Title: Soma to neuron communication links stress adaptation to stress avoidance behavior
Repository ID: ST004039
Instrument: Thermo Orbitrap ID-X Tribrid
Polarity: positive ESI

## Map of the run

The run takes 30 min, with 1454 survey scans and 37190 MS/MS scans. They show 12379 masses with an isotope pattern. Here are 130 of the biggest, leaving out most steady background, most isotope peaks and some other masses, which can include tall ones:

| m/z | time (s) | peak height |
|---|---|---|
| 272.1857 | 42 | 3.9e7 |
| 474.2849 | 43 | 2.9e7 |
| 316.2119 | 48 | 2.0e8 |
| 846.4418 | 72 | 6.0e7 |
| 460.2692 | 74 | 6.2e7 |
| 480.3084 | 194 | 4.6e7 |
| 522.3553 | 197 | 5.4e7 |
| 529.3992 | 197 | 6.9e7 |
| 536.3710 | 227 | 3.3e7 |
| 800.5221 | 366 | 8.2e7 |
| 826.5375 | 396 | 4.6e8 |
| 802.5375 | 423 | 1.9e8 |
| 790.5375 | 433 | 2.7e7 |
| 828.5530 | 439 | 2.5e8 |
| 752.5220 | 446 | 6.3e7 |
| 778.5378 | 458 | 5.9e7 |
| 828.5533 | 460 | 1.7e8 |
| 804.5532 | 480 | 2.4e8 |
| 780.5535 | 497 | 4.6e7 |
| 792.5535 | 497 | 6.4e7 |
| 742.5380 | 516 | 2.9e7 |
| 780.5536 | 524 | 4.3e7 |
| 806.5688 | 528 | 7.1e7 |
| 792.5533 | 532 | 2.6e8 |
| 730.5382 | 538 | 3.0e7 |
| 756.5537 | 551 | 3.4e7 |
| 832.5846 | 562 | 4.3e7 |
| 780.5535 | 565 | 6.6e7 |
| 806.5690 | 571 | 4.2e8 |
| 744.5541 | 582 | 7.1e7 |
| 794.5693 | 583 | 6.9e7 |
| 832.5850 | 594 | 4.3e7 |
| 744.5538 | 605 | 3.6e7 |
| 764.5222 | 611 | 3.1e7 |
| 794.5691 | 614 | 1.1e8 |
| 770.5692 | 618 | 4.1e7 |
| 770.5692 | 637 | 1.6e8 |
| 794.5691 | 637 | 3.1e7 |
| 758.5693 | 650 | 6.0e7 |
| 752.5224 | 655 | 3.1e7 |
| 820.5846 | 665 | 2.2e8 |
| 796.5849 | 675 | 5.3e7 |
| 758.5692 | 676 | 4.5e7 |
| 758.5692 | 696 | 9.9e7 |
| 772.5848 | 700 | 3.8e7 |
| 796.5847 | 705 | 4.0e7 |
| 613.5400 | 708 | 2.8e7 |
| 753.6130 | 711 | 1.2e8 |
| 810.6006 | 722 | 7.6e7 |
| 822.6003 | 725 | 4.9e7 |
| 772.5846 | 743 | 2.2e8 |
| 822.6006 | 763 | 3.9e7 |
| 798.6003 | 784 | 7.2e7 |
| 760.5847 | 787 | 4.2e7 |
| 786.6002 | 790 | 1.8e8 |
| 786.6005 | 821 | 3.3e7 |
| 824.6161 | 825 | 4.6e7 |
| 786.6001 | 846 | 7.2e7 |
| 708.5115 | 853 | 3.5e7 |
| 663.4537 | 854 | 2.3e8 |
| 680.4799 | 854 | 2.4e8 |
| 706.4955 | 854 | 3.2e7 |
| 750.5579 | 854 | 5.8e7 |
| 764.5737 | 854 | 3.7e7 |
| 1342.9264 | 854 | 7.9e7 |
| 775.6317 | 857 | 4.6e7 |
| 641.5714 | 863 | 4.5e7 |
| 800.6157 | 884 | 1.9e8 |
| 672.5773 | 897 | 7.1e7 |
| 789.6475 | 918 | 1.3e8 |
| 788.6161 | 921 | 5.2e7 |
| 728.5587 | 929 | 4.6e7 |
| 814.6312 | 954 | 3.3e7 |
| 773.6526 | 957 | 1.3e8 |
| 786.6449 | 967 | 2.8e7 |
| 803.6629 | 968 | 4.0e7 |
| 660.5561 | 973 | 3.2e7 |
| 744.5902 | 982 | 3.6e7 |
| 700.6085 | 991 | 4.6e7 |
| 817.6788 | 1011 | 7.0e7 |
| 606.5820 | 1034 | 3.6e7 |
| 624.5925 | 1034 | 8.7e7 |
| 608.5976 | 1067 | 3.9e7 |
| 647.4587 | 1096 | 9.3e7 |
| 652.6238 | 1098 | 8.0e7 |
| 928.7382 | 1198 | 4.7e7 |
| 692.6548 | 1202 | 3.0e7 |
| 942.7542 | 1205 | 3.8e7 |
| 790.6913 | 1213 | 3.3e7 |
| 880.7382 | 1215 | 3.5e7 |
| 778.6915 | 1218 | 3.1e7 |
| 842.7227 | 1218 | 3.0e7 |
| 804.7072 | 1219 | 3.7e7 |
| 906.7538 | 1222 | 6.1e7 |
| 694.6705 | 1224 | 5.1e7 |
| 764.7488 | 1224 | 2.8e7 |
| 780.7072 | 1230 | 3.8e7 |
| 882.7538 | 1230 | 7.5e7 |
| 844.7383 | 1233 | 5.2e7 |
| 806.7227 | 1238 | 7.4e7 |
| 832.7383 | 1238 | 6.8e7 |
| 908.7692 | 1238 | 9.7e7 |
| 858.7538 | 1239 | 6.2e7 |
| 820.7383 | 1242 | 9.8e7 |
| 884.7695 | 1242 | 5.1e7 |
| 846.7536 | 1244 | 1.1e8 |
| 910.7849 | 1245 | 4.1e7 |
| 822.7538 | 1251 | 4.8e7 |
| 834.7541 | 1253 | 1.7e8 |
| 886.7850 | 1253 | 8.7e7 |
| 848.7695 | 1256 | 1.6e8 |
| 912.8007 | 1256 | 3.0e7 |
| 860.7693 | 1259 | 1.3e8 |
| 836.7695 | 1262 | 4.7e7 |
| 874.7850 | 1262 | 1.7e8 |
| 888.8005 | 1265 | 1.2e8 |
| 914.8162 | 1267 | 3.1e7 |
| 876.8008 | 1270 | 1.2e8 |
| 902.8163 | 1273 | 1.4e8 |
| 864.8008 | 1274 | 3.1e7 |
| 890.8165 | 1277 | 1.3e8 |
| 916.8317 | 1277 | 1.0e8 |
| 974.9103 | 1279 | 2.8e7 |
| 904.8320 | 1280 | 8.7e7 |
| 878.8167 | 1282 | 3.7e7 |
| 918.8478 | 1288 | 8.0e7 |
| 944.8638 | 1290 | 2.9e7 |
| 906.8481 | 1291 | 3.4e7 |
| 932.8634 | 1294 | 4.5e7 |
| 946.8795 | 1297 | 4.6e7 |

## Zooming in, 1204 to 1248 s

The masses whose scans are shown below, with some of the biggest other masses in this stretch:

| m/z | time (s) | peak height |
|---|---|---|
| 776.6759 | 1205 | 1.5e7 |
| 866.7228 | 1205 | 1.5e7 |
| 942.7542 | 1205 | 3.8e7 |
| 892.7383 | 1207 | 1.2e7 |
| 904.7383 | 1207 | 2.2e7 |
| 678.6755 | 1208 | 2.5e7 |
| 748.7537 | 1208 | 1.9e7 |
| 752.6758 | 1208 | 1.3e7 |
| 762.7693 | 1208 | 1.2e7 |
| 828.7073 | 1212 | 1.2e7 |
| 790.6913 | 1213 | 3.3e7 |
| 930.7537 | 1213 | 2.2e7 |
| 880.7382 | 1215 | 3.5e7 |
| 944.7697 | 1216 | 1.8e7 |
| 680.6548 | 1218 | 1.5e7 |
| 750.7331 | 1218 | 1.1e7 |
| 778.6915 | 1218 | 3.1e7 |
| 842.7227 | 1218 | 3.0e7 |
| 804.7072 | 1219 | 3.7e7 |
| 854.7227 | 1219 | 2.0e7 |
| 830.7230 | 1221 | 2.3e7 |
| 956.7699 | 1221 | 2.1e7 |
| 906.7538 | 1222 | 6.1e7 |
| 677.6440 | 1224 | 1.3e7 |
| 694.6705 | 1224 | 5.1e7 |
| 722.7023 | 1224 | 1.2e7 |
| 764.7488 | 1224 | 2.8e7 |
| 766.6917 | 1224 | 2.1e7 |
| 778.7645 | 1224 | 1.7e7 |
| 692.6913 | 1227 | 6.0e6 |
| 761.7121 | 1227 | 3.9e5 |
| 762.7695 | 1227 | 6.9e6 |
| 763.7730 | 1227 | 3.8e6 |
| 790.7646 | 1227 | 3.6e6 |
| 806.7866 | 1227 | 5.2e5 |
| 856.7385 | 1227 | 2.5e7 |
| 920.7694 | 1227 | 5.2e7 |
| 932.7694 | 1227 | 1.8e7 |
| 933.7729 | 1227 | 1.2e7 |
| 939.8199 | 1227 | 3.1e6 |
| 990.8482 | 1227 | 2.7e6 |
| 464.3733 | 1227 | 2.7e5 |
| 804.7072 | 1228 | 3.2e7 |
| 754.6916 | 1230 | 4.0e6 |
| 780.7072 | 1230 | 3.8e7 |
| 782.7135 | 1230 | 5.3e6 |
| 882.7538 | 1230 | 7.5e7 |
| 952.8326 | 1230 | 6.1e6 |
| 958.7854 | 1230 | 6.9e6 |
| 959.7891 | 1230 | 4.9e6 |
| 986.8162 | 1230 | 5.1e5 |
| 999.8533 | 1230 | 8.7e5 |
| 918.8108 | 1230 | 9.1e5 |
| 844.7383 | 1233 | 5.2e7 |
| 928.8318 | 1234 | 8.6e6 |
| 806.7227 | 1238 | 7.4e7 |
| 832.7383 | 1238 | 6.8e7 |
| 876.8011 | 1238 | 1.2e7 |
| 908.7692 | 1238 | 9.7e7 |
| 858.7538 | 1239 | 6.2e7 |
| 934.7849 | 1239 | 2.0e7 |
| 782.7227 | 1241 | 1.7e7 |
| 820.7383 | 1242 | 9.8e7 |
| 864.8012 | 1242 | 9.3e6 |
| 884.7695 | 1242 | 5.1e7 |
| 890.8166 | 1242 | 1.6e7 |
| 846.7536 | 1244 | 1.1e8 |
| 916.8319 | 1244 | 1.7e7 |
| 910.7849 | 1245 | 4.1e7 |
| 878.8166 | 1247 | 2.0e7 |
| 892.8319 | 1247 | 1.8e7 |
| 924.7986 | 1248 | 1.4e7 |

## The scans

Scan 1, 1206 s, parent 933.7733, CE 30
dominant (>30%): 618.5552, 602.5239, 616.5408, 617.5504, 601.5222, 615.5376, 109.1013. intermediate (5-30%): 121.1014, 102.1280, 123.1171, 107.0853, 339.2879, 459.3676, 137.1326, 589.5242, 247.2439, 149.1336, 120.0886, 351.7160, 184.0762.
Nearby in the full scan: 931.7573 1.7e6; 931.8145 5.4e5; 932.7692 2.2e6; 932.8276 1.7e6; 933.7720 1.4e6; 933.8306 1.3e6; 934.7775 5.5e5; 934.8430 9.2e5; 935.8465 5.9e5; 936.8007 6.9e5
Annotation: Best ion formula, uncertain: C60H102NO6+. The selected precursor is its M+1 isotope peak.

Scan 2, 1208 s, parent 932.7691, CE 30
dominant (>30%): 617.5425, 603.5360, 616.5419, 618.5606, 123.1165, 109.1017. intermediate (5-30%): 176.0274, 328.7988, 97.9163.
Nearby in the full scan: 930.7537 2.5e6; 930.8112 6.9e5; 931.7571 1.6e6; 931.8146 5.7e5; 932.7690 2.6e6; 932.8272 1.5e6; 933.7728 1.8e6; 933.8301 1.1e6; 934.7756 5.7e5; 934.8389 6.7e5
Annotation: Best ion formula, uncertain: C60H102NO6+.
Peak assignments: 618.5606: C43H72NO+; 616.5419: C40H72O4+•; 603.5360: C42H69NO+•; 123.1165: C9H15+; 109.1017: C8H13+

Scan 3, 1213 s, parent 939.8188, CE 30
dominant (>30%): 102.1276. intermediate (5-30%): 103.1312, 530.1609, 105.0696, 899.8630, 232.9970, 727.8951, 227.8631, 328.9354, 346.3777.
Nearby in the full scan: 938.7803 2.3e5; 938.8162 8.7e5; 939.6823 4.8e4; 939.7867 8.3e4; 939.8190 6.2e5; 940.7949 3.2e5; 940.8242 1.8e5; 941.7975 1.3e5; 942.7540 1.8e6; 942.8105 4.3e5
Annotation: Best ion formula, uncertain: C60H108NO6+. The selected precursor is its M+1 isotope peak.

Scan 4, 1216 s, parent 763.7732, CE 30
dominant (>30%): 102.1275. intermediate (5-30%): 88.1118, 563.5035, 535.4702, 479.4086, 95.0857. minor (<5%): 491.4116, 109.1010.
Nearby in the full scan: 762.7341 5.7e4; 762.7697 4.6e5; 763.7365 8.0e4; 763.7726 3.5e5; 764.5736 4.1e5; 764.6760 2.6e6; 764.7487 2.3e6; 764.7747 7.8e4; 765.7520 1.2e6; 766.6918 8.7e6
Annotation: Best ion formula, uncertain: C50H100NO3+. The selected precursor is its M+1 isotope peak.

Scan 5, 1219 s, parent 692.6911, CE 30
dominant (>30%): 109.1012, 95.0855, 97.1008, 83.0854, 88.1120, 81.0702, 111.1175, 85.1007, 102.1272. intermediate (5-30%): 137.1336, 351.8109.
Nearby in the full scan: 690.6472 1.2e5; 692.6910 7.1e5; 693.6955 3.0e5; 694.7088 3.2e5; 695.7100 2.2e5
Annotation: Best ion formula, uncertain: C45H90NO3+.
Peak assignments: 111.1175: C8H15+; 109.1012: C8H13+; 97.1008: C7H13+; 95.0855: C7H11+; 85.1007: C6H13+; 83.0854: C6H11+; 81.0702: C6H9+

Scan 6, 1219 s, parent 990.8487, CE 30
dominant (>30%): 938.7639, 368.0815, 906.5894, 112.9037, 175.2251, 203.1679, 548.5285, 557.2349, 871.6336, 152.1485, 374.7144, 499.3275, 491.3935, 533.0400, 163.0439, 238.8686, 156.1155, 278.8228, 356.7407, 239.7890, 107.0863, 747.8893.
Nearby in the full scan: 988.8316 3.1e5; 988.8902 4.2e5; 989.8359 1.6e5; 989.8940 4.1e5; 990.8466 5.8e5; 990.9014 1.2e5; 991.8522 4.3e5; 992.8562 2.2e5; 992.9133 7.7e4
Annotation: Best ion formula, uncertain: C64H112NO6+. Some main peaks are unassigned, so the spectrum may be mixed.

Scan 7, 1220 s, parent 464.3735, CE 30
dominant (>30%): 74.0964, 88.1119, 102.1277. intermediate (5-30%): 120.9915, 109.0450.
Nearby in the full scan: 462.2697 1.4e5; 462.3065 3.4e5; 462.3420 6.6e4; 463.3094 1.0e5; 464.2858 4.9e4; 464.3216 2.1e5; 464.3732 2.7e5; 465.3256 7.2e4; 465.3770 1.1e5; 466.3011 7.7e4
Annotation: Ion formula C28H50NO4+; adduct and structure open.
Peak assignments: 102.1277: C6H16N+; 88.1119: C5H14N+; 74.0964: C4H12N+

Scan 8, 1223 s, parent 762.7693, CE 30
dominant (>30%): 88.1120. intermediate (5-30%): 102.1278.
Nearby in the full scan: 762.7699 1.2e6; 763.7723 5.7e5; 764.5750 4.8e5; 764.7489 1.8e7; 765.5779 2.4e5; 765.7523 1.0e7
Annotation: A weak lead: Cer 50:0;O3, C50H101NO4, [M+H-H2O]+.
Peak assignments: 102.1278: C6H16N+; 88.1120: C5H14N+

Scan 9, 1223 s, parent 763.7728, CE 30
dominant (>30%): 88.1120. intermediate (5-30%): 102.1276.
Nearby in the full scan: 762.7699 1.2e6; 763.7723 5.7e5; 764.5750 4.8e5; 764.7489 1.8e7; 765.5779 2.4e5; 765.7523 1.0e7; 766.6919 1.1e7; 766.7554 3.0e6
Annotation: Best ion formula, uncertain: C50H100NO3+. The selected precursor is its M+1 isotope peak.

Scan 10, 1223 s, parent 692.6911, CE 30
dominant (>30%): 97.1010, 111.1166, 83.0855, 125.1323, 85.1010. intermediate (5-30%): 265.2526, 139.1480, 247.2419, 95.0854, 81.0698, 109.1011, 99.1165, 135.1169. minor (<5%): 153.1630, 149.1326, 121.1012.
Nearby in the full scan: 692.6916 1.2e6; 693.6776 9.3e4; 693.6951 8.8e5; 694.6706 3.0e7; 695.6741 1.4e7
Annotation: Likely formula C45H86O3 ([M+NH4]+, ion C45H90NO3+).
Peak assignments: 265.2526: C18H33O+; 247.2419: C18H31+; 153.1630: C11H21+; 149.1326: C11H17+; 139.1480: C10H19+; 135.1169: C10H15+; 125.1323: C9H17+; 121.1012: C9H13+; 111.1166: C8H15+; 109.1011: C8H13+; 99.1165: C7H15+; 97.1010: C7H13+; 95.0854: C7H11+; 85.1010: C6H13+; 83.0855: C6H11+; 81.0698: C6H9+

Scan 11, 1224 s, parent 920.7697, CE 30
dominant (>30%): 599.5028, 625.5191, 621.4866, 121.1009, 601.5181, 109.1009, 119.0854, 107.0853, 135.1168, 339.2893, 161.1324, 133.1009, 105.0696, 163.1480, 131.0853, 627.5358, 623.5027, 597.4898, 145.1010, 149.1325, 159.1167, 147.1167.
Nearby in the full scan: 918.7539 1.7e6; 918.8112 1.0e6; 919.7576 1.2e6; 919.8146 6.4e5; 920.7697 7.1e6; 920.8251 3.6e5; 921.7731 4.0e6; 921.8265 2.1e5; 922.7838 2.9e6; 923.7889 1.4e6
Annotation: Ion formula C59H102NO6+; adduct and structure open. Class: Glycerolipids.
Peak assignments: 627.5358: C44H69NO+•; 625.5191: C41H69O4+; 623.5027: C41H67O4+; 621.4866: C41H65O4+; 601.5181: C39H69O4+; 599.5028: C39H67O4+; 339.2893: C21H39O3+; 163.1480: C12H19+; 161.1324: C12H17+; 159.1167: C12H15+; 149.1325: C11H17+; 147.1167: C11H15+; 145.1010: C11H13+; 135.1168: C10H15+; 133.1009: C10H13+; 131.0853: C10H11+; 121.1009: C9H13+; 119.0854: C9H11+; 109.1009: C8H13+; 107.0853: C8H11+; 105.0696: C8H9+

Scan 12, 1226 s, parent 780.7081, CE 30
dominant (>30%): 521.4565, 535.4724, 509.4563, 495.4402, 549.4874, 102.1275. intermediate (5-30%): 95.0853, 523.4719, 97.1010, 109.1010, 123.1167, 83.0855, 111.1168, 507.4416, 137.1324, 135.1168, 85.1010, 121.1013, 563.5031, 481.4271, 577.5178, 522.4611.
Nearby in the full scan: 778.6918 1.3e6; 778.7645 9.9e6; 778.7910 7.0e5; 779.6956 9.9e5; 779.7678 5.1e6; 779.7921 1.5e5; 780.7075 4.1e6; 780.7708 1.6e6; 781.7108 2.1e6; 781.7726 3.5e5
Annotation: Ion formula C48H94NO6+; adduct and structure open. Class: Glycerolipids.
Peak assignments: 577.5178: C37H69O4+; 563.5031: C36H67O4+; 549.4874: C35H65O4+; 535.4724: C34H63O4+; 523.4719: C33H63O4+; 521.4565: C33H61O4+; 509.4563: C32H61O4+; 495.4402: C31H59O4+; 137.1324: C10H17+; 135.1168: C10H15+; 123.1167: C9H15+; 121.1013: C9H13+; 111.1168: C8H15+; 109.1010: C8H13+; 97.1010: C7H13+; 95.0853: C7H11+; 85.1010: C6H13+; 83.0855: C6H11+

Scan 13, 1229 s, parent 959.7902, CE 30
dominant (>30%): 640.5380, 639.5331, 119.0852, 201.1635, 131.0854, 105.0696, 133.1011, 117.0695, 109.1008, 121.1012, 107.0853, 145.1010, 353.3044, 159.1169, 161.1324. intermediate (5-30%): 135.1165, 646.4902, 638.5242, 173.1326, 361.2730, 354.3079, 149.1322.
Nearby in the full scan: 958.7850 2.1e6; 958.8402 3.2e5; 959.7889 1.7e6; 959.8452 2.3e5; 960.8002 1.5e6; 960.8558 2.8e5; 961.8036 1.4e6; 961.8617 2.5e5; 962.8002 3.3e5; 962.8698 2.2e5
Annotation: Ion formula C62H104NO6+; adduct and structure open. The selected precursor is its M+1 isotope peak.

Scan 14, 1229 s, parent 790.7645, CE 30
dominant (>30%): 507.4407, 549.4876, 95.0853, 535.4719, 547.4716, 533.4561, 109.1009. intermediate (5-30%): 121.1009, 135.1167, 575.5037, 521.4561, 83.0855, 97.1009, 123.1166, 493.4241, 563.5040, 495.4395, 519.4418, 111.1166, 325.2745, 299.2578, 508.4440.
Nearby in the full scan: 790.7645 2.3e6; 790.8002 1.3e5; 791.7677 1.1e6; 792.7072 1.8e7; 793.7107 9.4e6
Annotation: Small ions: 135.1167 C10H15+, 123.1166 C9H15+, 121.1009 C9H13+, 111.1166 C8H15+, 109.1009 C8H13+, 97.1009 C7H13+, 95.0853 C7H11+, 83.0855 C6H11+.

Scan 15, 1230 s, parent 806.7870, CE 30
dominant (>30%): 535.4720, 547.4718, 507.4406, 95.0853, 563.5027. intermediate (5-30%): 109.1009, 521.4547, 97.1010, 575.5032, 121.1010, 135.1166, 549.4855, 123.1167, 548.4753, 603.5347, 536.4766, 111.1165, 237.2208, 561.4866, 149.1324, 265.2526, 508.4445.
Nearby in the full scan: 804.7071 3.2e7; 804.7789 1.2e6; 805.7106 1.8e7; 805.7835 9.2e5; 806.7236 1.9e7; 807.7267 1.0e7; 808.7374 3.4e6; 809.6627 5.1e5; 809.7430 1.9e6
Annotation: Small ions: 149.1324 C11H17+, 135.1166 C10H15+, 123.1167 C9H15+, 121.1010 C9H13+, 111.1165 C8H15+, 109.1009 C8H13+, 97.1010 C7H13+, 95.0853 C7H11+. The spectrum may be mixed.

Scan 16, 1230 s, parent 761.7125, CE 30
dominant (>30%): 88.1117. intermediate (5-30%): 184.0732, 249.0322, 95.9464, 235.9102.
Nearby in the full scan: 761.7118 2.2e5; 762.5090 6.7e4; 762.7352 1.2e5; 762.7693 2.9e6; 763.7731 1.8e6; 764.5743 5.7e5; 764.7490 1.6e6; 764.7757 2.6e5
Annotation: Best ion formula, uncertain: C48H93N2O4+. This ion alone may not settle the call.
Peak assignments: 88.1117: C5H14N+

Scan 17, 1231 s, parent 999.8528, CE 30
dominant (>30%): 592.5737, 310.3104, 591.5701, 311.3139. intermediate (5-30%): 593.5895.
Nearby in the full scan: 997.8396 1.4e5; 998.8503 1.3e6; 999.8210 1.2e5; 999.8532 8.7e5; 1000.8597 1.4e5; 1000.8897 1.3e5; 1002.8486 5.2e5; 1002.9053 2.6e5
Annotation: Best ion formula, uncertain: C59H117NO8P+. The selected precursor is its M+1 isotope peak.

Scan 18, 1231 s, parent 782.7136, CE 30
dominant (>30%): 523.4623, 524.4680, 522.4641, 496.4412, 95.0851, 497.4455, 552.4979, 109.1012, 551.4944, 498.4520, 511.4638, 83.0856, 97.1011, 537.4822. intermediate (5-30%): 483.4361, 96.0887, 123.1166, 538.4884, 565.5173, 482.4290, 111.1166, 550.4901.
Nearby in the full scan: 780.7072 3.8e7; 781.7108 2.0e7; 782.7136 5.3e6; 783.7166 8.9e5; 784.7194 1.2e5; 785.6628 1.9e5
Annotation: Small ions: 123.1166 C9H15+, 111.1166 C8H15+, 109.1012 C8H13+, 97.1011 C7H13+, 95.0851 C7H11+, 83.0856 C6H11+.

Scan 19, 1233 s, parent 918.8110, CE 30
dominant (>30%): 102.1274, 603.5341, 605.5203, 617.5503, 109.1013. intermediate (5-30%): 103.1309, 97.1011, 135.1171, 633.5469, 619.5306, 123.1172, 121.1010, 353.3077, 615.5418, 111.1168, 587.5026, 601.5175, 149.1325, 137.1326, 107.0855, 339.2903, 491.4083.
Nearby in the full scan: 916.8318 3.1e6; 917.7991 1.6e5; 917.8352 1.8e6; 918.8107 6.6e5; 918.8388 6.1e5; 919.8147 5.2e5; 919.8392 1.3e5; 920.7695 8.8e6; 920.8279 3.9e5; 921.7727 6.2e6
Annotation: Ion formula C57H108NO7+; adduct and structure open. Class: Glycerolipids.
Peak assignments: 617.5503: C40H73O4+; 603.5341: C39H71O4+; 601.5175: C39H69O4+; 587.5026: C38H67O4+; 491.4083: C31H55O4+; 353.3077: C25H39N+•; 149.1325: C11H17+; 137.1326: C10H17+; 135.1171: C10H15+; 123.1172: C9H15+; 121.1010: C9H13+; 111.1168: C8H15+; 109.1013: C8H13+; 107.0855: C8H11+; 97.1011: C7H13+

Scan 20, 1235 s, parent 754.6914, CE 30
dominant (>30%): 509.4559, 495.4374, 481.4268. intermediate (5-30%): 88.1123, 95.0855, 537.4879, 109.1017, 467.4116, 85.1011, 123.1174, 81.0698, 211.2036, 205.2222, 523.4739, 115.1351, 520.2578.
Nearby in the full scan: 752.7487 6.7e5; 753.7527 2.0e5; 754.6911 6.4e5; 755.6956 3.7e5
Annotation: Ion formula C46H92NO6+; adduct and structure open. Class: Glycerolipids.
Peak assignments: 537.4879: C34H65O4+; 509.4559: C32H61O4+; 123.1174: C9H15+; 109.1017: C8H13+; 95.0855: C7H11+; 85.1011: C6H13+; 81.0698: C6H9+

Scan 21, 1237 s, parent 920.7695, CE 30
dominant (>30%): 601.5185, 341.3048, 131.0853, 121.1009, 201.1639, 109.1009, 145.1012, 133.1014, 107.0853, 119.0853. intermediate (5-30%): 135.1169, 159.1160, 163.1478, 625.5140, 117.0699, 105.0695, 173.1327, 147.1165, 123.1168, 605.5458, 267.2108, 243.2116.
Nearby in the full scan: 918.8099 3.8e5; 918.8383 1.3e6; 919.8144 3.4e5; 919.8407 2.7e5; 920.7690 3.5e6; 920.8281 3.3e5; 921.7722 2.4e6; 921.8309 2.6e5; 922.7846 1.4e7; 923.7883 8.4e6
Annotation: Ion formula C59H102NO6+; adduct and structure open. Class: Glycerolipids.
Peak assignments: 601.5185: C39H69O4+; 341.3048: C21H41O3+; 267.2108: C20H27+; 201.1639: C15H21+; 173.1327: C13H17+; 163.1478: C12H19+; 159.1160: C12H15+; 147.1165: C11H15+; 145.1012: C11H13+; 135.1169: C10H15+; 133.1014: C10H13+; 131.0853: C10H11+; 123.1168: C9H15+; 121.1009: C9H13+; 119.0853: C9H11+; 117.0699: C9H9+; 109.1009: C8H13+; 107.0853: C8H11+; 105.0695: C8H9+

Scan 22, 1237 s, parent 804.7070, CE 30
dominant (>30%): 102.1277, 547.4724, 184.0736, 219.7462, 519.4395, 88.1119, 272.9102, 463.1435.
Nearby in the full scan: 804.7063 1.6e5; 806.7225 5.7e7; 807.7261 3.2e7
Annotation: Level 4: C50H94NO6+.
Peak assignments: 547.4724: C35H63O4+; 519.4395: C33H59O4+; 102.1277: C6H16N+; 88.1119: C5H14N+

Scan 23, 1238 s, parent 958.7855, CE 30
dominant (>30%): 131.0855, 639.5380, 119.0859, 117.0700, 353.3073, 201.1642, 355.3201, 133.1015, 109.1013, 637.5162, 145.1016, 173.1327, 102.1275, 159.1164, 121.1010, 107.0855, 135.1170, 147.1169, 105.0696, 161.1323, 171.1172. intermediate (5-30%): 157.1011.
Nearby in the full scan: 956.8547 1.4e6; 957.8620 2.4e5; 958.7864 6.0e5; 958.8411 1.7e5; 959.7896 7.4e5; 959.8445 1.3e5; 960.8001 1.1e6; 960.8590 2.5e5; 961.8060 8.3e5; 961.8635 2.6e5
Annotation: Ion formula C62H104NO6+; adduct and structure open. Class: Glycerolipids.
Peak assignments: 639.5380: C45H69NO+•; 637.5162: C42H69O4+; 355.3201: C22H43O3+; 353.3073: C25H39N+•; 201.1642: C15H21+; 173.1327: C13H17+; 171.1172: C13H15+; 161.1323: C12H17+; 159.1164: C12H15+; 157.1011: C12H13+; 147.1169: C11H15+; 145.1016: C11H13+; 135.1170: C10H15+; 133.1015: C10H13+; 131.0855: C10H11+; 121.1010: C9H13+; 119.0859: C9H11+; 117.0700: C9H9+; 109.1013: C8H13+; 107.0855: C8H11+; 105.0696: C8H9+

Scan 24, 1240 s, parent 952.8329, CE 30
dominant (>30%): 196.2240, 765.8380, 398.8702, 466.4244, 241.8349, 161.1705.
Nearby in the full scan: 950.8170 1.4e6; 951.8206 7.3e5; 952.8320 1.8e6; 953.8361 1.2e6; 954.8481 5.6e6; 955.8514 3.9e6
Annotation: Best ion formula, uncertain: C61H110NO6+. Some main peaks are unassigned, so the spectrum may be mixed.

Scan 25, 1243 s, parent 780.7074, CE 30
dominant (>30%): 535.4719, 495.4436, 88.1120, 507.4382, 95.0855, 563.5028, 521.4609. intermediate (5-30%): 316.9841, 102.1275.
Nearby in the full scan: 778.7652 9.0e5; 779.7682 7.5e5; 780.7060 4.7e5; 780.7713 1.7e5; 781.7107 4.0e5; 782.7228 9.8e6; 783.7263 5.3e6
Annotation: Ion formula C48H94NO6+; adduct and structure open.
Peak assignments: 563.5028: C36H67O4+; 535.4719: C34H63O4+; 95.0855: C7H11+

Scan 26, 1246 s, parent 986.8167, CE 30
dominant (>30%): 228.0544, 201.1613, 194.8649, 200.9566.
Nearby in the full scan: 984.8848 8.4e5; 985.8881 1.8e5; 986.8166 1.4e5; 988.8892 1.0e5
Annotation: Best ion formula, uncertain: C64H108NO6+. Some main peaks are unassigned, so the spectrum may be mixed.

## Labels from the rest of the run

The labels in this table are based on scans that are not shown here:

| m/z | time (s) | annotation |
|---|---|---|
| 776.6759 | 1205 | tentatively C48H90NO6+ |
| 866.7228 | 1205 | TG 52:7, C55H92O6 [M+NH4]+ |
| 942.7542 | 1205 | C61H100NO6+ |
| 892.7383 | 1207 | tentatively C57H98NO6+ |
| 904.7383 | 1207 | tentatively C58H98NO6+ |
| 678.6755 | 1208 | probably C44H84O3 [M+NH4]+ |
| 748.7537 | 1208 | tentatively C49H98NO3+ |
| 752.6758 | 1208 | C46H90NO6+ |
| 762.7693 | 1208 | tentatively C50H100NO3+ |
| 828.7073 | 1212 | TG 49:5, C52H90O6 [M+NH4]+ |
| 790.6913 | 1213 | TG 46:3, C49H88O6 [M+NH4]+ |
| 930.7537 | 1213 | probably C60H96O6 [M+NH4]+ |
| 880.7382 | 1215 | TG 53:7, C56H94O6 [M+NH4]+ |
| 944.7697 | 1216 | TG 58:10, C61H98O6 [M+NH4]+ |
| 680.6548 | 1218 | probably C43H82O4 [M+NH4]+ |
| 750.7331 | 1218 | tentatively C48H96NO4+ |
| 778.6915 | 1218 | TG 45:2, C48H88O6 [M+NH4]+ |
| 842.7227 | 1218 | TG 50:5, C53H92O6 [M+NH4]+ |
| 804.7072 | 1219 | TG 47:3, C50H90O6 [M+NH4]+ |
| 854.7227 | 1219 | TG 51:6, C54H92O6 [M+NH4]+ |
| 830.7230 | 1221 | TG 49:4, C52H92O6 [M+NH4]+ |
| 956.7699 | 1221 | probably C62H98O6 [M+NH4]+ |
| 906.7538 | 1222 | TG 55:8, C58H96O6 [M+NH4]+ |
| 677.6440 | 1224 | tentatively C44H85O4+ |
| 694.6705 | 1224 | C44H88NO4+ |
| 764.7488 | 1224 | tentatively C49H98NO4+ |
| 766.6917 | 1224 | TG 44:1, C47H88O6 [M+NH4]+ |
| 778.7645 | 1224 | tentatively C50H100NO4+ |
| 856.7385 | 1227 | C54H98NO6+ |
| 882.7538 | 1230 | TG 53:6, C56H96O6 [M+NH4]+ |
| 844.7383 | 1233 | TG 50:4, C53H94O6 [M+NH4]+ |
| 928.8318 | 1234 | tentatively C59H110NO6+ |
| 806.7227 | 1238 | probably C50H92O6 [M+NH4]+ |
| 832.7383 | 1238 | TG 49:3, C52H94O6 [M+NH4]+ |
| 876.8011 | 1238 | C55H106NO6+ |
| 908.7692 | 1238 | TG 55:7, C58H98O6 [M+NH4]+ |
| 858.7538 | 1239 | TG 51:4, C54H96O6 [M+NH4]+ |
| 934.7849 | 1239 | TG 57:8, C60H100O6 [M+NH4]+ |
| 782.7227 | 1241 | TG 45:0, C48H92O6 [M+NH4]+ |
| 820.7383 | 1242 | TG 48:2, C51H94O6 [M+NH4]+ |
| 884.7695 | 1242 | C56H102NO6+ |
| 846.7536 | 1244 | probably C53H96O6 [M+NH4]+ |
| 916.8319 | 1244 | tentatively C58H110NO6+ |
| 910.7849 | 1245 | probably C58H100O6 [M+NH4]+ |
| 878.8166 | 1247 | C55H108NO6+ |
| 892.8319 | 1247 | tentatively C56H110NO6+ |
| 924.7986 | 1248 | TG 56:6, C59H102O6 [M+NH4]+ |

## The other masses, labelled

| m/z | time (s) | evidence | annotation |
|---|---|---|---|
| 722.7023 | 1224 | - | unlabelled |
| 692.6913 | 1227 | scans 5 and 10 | probably C45H86O3 [M+NH4]+ |
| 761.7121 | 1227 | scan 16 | tentatively C48H93N2O4+ |
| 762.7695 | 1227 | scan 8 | tentatively Cer 50:0;O3, C50H101NO4 [M+H-H2O]+ |
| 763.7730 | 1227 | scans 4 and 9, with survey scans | probably an isotope peak of 762.7695 |
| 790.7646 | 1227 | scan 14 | unlabelled |
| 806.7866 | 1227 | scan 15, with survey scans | probably an isotope peak of 804.7796 |
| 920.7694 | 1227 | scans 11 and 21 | C59H102NO6+ |
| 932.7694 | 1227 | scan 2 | tentatively C60H102NO6+ |
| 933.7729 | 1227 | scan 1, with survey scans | probably an isotope peak of 932.7694 |
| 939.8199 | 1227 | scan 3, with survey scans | probably an isotope peak of 938.8165 |
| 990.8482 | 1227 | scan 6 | tentatively C64H112NO6+ (the spectrum may be mixed) |
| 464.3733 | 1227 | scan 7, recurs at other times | C28H50NO4+ (perhaps background, or a peak's tail) |
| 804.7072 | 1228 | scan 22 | C50H94NO6+ |
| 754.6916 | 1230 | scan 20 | C46H92NO6+ |
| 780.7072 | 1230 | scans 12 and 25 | C48H94NO6+ |
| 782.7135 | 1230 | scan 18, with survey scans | probably an isotope peak of 780.7072 |
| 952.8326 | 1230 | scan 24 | tentatively C61H110NO6+ (the spectrum may be mixed) |
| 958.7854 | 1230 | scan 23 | C62H104NO6+ |
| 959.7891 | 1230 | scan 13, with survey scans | probably an isotope peak of 958.7854 |
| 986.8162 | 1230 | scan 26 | tentatively C64H108NO6+ (the spectrum may be mixed) |
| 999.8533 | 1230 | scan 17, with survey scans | probably an isotope peak of 998.8496 |
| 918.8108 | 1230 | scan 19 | C57H108NO7+ |
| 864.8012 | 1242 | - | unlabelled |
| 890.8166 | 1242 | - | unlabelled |